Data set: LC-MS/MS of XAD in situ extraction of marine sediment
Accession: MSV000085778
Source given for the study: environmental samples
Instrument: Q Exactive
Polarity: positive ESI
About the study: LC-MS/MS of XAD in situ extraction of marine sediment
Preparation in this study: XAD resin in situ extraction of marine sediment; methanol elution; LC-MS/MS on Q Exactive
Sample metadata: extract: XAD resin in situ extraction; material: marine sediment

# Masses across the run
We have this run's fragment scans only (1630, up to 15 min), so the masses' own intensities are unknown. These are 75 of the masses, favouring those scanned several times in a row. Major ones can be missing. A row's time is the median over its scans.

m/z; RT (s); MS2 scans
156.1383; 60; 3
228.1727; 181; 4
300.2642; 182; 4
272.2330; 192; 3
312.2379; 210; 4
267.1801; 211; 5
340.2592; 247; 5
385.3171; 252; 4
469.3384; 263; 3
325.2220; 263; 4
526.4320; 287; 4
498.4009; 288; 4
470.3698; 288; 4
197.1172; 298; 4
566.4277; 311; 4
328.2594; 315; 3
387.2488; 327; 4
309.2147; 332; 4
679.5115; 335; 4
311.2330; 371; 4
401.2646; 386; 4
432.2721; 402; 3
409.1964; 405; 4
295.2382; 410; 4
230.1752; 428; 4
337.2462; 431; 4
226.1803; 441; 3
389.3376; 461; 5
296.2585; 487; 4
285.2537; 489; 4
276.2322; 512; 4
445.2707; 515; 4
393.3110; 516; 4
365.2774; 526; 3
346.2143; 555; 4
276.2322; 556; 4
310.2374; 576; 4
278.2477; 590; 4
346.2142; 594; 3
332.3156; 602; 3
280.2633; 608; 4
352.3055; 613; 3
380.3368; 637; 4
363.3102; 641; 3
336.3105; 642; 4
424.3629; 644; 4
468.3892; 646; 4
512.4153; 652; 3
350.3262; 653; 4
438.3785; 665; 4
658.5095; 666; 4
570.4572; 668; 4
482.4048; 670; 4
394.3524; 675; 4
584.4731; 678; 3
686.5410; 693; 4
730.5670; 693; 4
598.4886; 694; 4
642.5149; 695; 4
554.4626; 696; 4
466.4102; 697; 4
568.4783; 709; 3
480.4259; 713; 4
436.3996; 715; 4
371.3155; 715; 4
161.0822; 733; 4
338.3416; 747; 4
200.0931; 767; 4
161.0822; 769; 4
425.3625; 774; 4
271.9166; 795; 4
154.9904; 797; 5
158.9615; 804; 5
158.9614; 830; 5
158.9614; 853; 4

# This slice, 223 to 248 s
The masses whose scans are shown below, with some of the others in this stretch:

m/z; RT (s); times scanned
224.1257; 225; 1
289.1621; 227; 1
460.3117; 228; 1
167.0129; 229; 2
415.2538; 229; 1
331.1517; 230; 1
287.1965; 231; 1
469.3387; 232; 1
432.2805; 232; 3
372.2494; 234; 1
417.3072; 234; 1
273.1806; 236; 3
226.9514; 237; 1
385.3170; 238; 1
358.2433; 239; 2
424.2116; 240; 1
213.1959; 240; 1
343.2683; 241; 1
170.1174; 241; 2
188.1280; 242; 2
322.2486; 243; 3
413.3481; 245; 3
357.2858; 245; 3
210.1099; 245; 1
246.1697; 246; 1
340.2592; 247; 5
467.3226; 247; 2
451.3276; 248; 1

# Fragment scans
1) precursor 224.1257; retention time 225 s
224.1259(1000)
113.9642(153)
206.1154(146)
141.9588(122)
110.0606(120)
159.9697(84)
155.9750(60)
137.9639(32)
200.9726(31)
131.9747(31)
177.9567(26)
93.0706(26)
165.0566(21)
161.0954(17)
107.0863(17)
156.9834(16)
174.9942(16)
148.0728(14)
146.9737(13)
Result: Reads as inorganic or metal-containing ion. (p = 0.80)

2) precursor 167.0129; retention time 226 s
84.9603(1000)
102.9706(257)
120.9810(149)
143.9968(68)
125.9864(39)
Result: Reads as inorganic or metal-containing ion. (p = 0.80)

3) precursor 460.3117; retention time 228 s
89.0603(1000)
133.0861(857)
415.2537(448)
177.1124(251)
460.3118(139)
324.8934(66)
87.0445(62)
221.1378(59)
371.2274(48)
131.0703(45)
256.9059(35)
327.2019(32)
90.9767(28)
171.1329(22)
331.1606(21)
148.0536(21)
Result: [M+NH4]+ of C20H42O10; best candidate, uncertain: PEG-10EO, CCOCCOCCOCCOCCOCCOCCOCCOCCOCCO. (p = 0.54). Likely class: Organooxygen compounds.
Candidates for C20H42O10 [M+NH4]+, with the chance of each: PEG-10EO, CCOCCOCCOCCOCCOCCOCCOCCOCCOCCO: 54% | none of these: 46%
Peak assignments: 460.3118 precursor | 415.2537 C18H39O10+ | 371.2274 C16H35O9+ | 177.1124 C8H17O4+ | 133.0861 C6H13O3+ | 131.0703 C6H11O3+ | 89.0603 C4H9O2+ | 87.0445 C4H7O2+

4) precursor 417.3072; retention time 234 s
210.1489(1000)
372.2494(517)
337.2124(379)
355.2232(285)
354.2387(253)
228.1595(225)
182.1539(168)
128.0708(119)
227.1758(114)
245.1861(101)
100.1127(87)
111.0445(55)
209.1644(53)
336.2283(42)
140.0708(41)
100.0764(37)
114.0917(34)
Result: Mass differences fit C2H7N to 372.2494. By mass alone: 128.0708 C6H10NO2+, 111.0445 C6H7O2+, 100.1127 C6H14N+. Formula candidates: C20H41N4O5+, score 0.17. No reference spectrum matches.

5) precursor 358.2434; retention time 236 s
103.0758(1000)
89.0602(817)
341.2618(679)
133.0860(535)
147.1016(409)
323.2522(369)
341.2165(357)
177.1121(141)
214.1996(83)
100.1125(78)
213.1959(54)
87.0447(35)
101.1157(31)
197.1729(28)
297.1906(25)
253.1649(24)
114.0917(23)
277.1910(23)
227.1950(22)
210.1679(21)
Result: Tentatively COCCOCCOCCOCCOCCOCCOCCO or a related isomer (C15H32O8, [M+NH4]+). (p = 0.51). Likely class: Organooxygen compounds.
Candidates for C15H32O8 [M+NH4]+, with the chance of each: COCCOCCOCCOCCOCCOCCOCCO: 42% | none of these: 58%
Peak assignments: 177.1121 C8H17O4+ | 147.1016 C7H15O3+ | 133.0860 C6H13O3+ | 103.0758 C5H11O2+ | 89.0602 C4H9O2+

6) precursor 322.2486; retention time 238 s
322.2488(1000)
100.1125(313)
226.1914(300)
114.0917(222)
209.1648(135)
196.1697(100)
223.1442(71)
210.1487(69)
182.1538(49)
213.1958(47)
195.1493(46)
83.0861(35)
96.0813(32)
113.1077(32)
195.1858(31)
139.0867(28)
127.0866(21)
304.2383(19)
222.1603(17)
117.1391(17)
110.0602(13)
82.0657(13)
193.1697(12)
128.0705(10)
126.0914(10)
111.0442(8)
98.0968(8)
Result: Ion formula probably C18H32N3O2+. (p = 0.83).
Peak assignments: 322.2488 precursor | 304.2383 C18H30N3O+ | 226.1914 C12H24N3O+ | 223.1442 C12H19N2O2+ | 222.1603 C12H20N3O+ | 213.1958 C12H25N2O+ | 210.1487 C12H20NO2+ | 209.1648 C12H21N2O+ | 196.1697 C12H22NO+ | 195.1858 C12H23N2+ | 195.1493 C11H19N2O+ | 182.1538 C11H20NO+ | 139.0867 C7H11N2O+ | 127.0866 C6H11N2O+ | 117.1391 C6H17N2+ | 114.0917 C6H12NO+ | 113.1077 C6H13N2+ | 110.0602 C6H8NO+ | 100.1125 C6H14N+ | 96.0813 C6H10N+ | 83.0861 C6H11+ | 82.0657 C5H8N+

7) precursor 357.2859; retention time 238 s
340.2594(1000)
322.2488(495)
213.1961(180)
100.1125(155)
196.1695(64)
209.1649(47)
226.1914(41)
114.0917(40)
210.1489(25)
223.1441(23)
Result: The ion is C18H37N4O3+. (p = 0.93).
Candidates, with the chance of each: O=C1CCCCCNC(=O)CCCCCNC(=O)CCCCCN1 as [M+NH4]+: 22% | NCCCCCC(=O)NCCCCCC(=O)NCCCCCC(N)=O as [M+H]+ (in silico): 5% | none of these: 73%
Peak assignments: 340.2594 C18H34N3O3+ | 322.2488 C18H32N3O2+ | 226.1914 C12H24N3O+ | 213.1961 C12H25N2O+ | 209.1649 C12H21N2O+ | 196.1695 C12H22NO+ | 114.0917 C6H12NO+ | 100.1125 C6H14N+

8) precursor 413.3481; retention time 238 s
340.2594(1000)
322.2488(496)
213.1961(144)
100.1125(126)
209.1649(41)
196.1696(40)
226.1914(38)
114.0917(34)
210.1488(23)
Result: Ion formula probably C22H45N4O3+. (p = 0.53).
Peak assignments: 340.2594 C18H34N3O3+ | 213.1961 C12H25N2O+ | 209.1649 C12H21N2O+ | 196.1696 C12H22NO+ | 100.1125 C6H14N+

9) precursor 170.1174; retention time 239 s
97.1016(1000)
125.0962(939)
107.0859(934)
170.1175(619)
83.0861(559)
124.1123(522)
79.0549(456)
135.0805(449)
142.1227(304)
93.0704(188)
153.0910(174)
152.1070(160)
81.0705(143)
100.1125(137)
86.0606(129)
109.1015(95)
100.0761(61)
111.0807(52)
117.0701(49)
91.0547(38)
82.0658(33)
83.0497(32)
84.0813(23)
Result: The ion is C9H16NO2+. (p = 1.00).
Peak assignments: 170.1175 precursor | 153.0910 C9H13O2+ | 152.1070 C9H14NO+ | 142.1227 C8H16NO+ | 135.0805 C9H11O+ | 125.0962 C8H13O+ | 124.1123 C8H14N+ | 117.0701 C9H9+ | 111.0807 C7H11O+ | 109.1015 C8H13+ | 107.0859 C8H11+ | 100.1125 C6H14N+ | 100.0761 C5H10NO+ | 97.1016 C7H13+ | 93.0704 C7H9+ | 86.0606 C4H8NO+ | 83.0861 C6H11+ | 81.0705 C6H9+ | 79.0549 C6H7+

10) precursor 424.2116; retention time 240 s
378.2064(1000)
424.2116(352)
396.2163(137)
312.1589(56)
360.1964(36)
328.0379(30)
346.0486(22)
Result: Ion formula probably C25H30NO5+. (p = 0.63).
Peak assignments: 424.2116 precursor | 378.2064 C24H28NO3+

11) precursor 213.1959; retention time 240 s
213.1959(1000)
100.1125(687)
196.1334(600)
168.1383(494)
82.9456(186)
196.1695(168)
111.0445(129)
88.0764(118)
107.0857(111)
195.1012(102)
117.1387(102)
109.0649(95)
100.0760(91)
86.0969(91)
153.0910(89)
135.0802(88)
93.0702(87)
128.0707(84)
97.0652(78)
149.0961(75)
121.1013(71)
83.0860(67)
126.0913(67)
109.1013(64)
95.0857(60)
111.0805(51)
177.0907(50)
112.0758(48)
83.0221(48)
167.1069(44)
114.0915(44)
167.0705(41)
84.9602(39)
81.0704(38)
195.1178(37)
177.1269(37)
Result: C12H25N2O+; most likely C12H24N2O as [M+H]+. No structure assigned. (p = 0.74).
Peak assignments: 213.1959 precursor | 196.1695 C12H22NO+ | 168.1383 C10H18NO+ | 126.0913 C7H12NO+ | 121.1013 C9H13+ | 117.1387 C6H17N2+ | 114.0915 C6H12NO+ | 112.0758 C6H10NO+ | 111.0805 C7H11O+ | 109.1013 C8H13+ | 109.0649 C7H9O+ | 107.0857 C8H11+ | 100.1125 C6H14N+ | 100.0760 C5H10NO+ | 97.0652 C6H9O+ | 95.0857 C7H11+ | 93.0702 C7H9+ | 88.0764 C4H10NO+ | 86.0969 C5H12N+ | 83.0860 C6H11+ | 81.0704 C6H9+

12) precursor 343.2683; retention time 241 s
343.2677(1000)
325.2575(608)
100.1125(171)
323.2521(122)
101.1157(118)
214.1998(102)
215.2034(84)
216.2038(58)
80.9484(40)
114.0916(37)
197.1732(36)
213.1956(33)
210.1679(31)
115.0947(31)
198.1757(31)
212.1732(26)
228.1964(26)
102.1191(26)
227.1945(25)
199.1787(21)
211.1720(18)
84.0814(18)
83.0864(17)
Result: Mass differences fit H2O to 325.2575. By mass alone: 114.0916 C6H12NO+, 100.1125 C6H14N+. Formula: undetermined. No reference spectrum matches.

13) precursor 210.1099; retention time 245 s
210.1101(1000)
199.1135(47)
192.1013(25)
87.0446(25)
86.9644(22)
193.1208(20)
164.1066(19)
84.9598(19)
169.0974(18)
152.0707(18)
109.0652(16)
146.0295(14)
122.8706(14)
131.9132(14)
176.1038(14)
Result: The ion is C9H17NNaO3+. This ion alone may not settle the call.

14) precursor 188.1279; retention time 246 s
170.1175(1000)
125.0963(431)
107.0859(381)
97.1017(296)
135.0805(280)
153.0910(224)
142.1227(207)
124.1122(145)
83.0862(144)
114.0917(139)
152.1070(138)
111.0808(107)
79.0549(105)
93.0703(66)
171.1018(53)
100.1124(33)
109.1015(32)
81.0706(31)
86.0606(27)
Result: [M+H]+ of C9H17NO3; best candidate, uncertain: 9-amino-9-oxononanoic acid, NC(=O)CCCCCCCC(=O)O. (p = 0.53). Likely class: Fatty Acyls.
Candidates for C9H17NO3 [M+H]+, with the chance of each: 9-amino-9-oxononanoic acid, NC(=O)CCCCCCCC(=O)O: 53% | 8-amino-7-oxononanoic acid, CC(N)C(=O)CCCCCC(=O)O: 7% | 8-amino-2-methyl-8-oxooctanoic acid, CC(CCCCCC(N)=O)C(=O)O: 5% | none of these: 35%
Peak assignments: 171.1018 C9H15O3+ | 170.1175 C9H16NO2+ | 153.0910 C9H13O2+ | 152.1070 C9H14NO+ | 142.1227 C8H16NO+ | 135.0805 C9H11O+ | 125.0963 C8H13O+ | 124.1122 C8H14N+ | 114.0917 C6H12NO+ | 111.0808 C7H11O+ | 107.0859 C8H11+ | 97.1017 C7H13+ | 93.0703 C7H9+ | 83.0862 C6H11+ | 79.0549 C6H7+

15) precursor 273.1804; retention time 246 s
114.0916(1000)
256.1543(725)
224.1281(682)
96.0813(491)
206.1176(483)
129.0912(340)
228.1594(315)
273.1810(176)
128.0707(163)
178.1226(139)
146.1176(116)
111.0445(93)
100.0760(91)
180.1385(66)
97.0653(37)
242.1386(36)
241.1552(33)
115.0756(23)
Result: C13H25N2O4+; most likely C13H24N2O4 as [M+H]+. No structure assigned. (p = 0.97). Likely class: Fatty Acyls.
Candidates for C13H24N2O4 [M+H]+, with the chance of each: COC(=O)CCCCCNC(=O)CCCCC(N)=O (in silico): 19% | none of these: 81%
Peak assignments: 273.1810 precursor | 256.1543 C13H22NO4+ | 228.1594 C12H22NO3+ | 224.1281 C12H18NO3+ | 206.1176 C12H16NO2+ | 180.1385 C11H18NO+ | 178.1226 C11H16NO+ | 146.1176 C7H16NO2+ | 129.0912 C7H13O2+ | 128.0707 C6H10NO2+ | 114.0916 C6H12NO+ | 111.0445 C6H7O2+ | 100.0760 C5H10NO+ | 96.0813 C6H10N+

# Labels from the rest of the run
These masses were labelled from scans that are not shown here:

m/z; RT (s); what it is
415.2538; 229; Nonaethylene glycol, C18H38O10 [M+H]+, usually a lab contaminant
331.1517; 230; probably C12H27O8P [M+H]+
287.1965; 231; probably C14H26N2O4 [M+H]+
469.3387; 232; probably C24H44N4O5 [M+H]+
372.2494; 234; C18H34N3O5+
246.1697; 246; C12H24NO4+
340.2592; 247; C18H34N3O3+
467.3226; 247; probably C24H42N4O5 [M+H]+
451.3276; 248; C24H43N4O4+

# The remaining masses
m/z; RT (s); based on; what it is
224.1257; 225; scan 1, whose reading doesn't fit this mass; unknown
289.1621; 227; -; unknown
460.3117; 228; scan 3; tentatively PEG-10EO, C20H42O10 [M+NH4]+, usually a lab contaminant
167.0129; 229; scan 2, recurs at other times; probably an inorganic or metal-containing ion (perhaps background, or a peak's tail)
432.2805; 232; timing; probably [M+NH4]+ of the molecule that gives 415.2538 (Nonaethylene glycol), usually a lab contaminant
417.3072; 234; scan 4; unknown
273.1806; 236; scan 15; probably C13H24N2O4 [M+H]+
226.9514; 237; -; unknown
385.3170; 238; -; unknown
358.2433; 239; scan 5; tentatively COCCOCCOCCOCCOCCOCCOCCO or an isomer, C15H32O8 [M+NH4]+, usually a lab contaminant
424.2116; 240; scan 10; tentatively C25H30NO5+
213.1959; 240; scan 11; probably C12H24N2O [M+H]+
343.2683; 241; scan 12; unknown
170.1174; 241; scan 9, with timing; probably [M+H-H2O]+ of the molecule that gives 188.1280 (tentatively 9-amino-9-oxononanoic acid)
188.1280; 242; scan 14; tentatively 9-amino-9-oxononanoic acid, C9H17NO3 [M+H]+
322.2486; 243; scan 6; tentatively C18H32N3O2+
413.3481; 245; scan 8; tentatively C22H45N4O3+
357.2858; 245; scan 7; C18H37N4O3+
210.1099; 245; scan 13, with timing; probably [M+Na]+ of the molecule that gives 188.1280 (tentatively 9-amino-9-oxononanoic acid)

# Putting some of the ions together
- At 229 s, 2 masses probably come from one molecule, Nonaethylene glycol (C18H38O10), usually a lab contaminant: 415.2538 [M+H]+ and 432.2805 [M+NH4]+.
- At 242 s, 3 masses probably come from one molecule, tentatively 9-amino-9-oxononanoic acid (C9H17NO3): 188.1280 [M+H]+, 210.1099 [M+Na]+ and 170.1174 [M+H-H2O]+.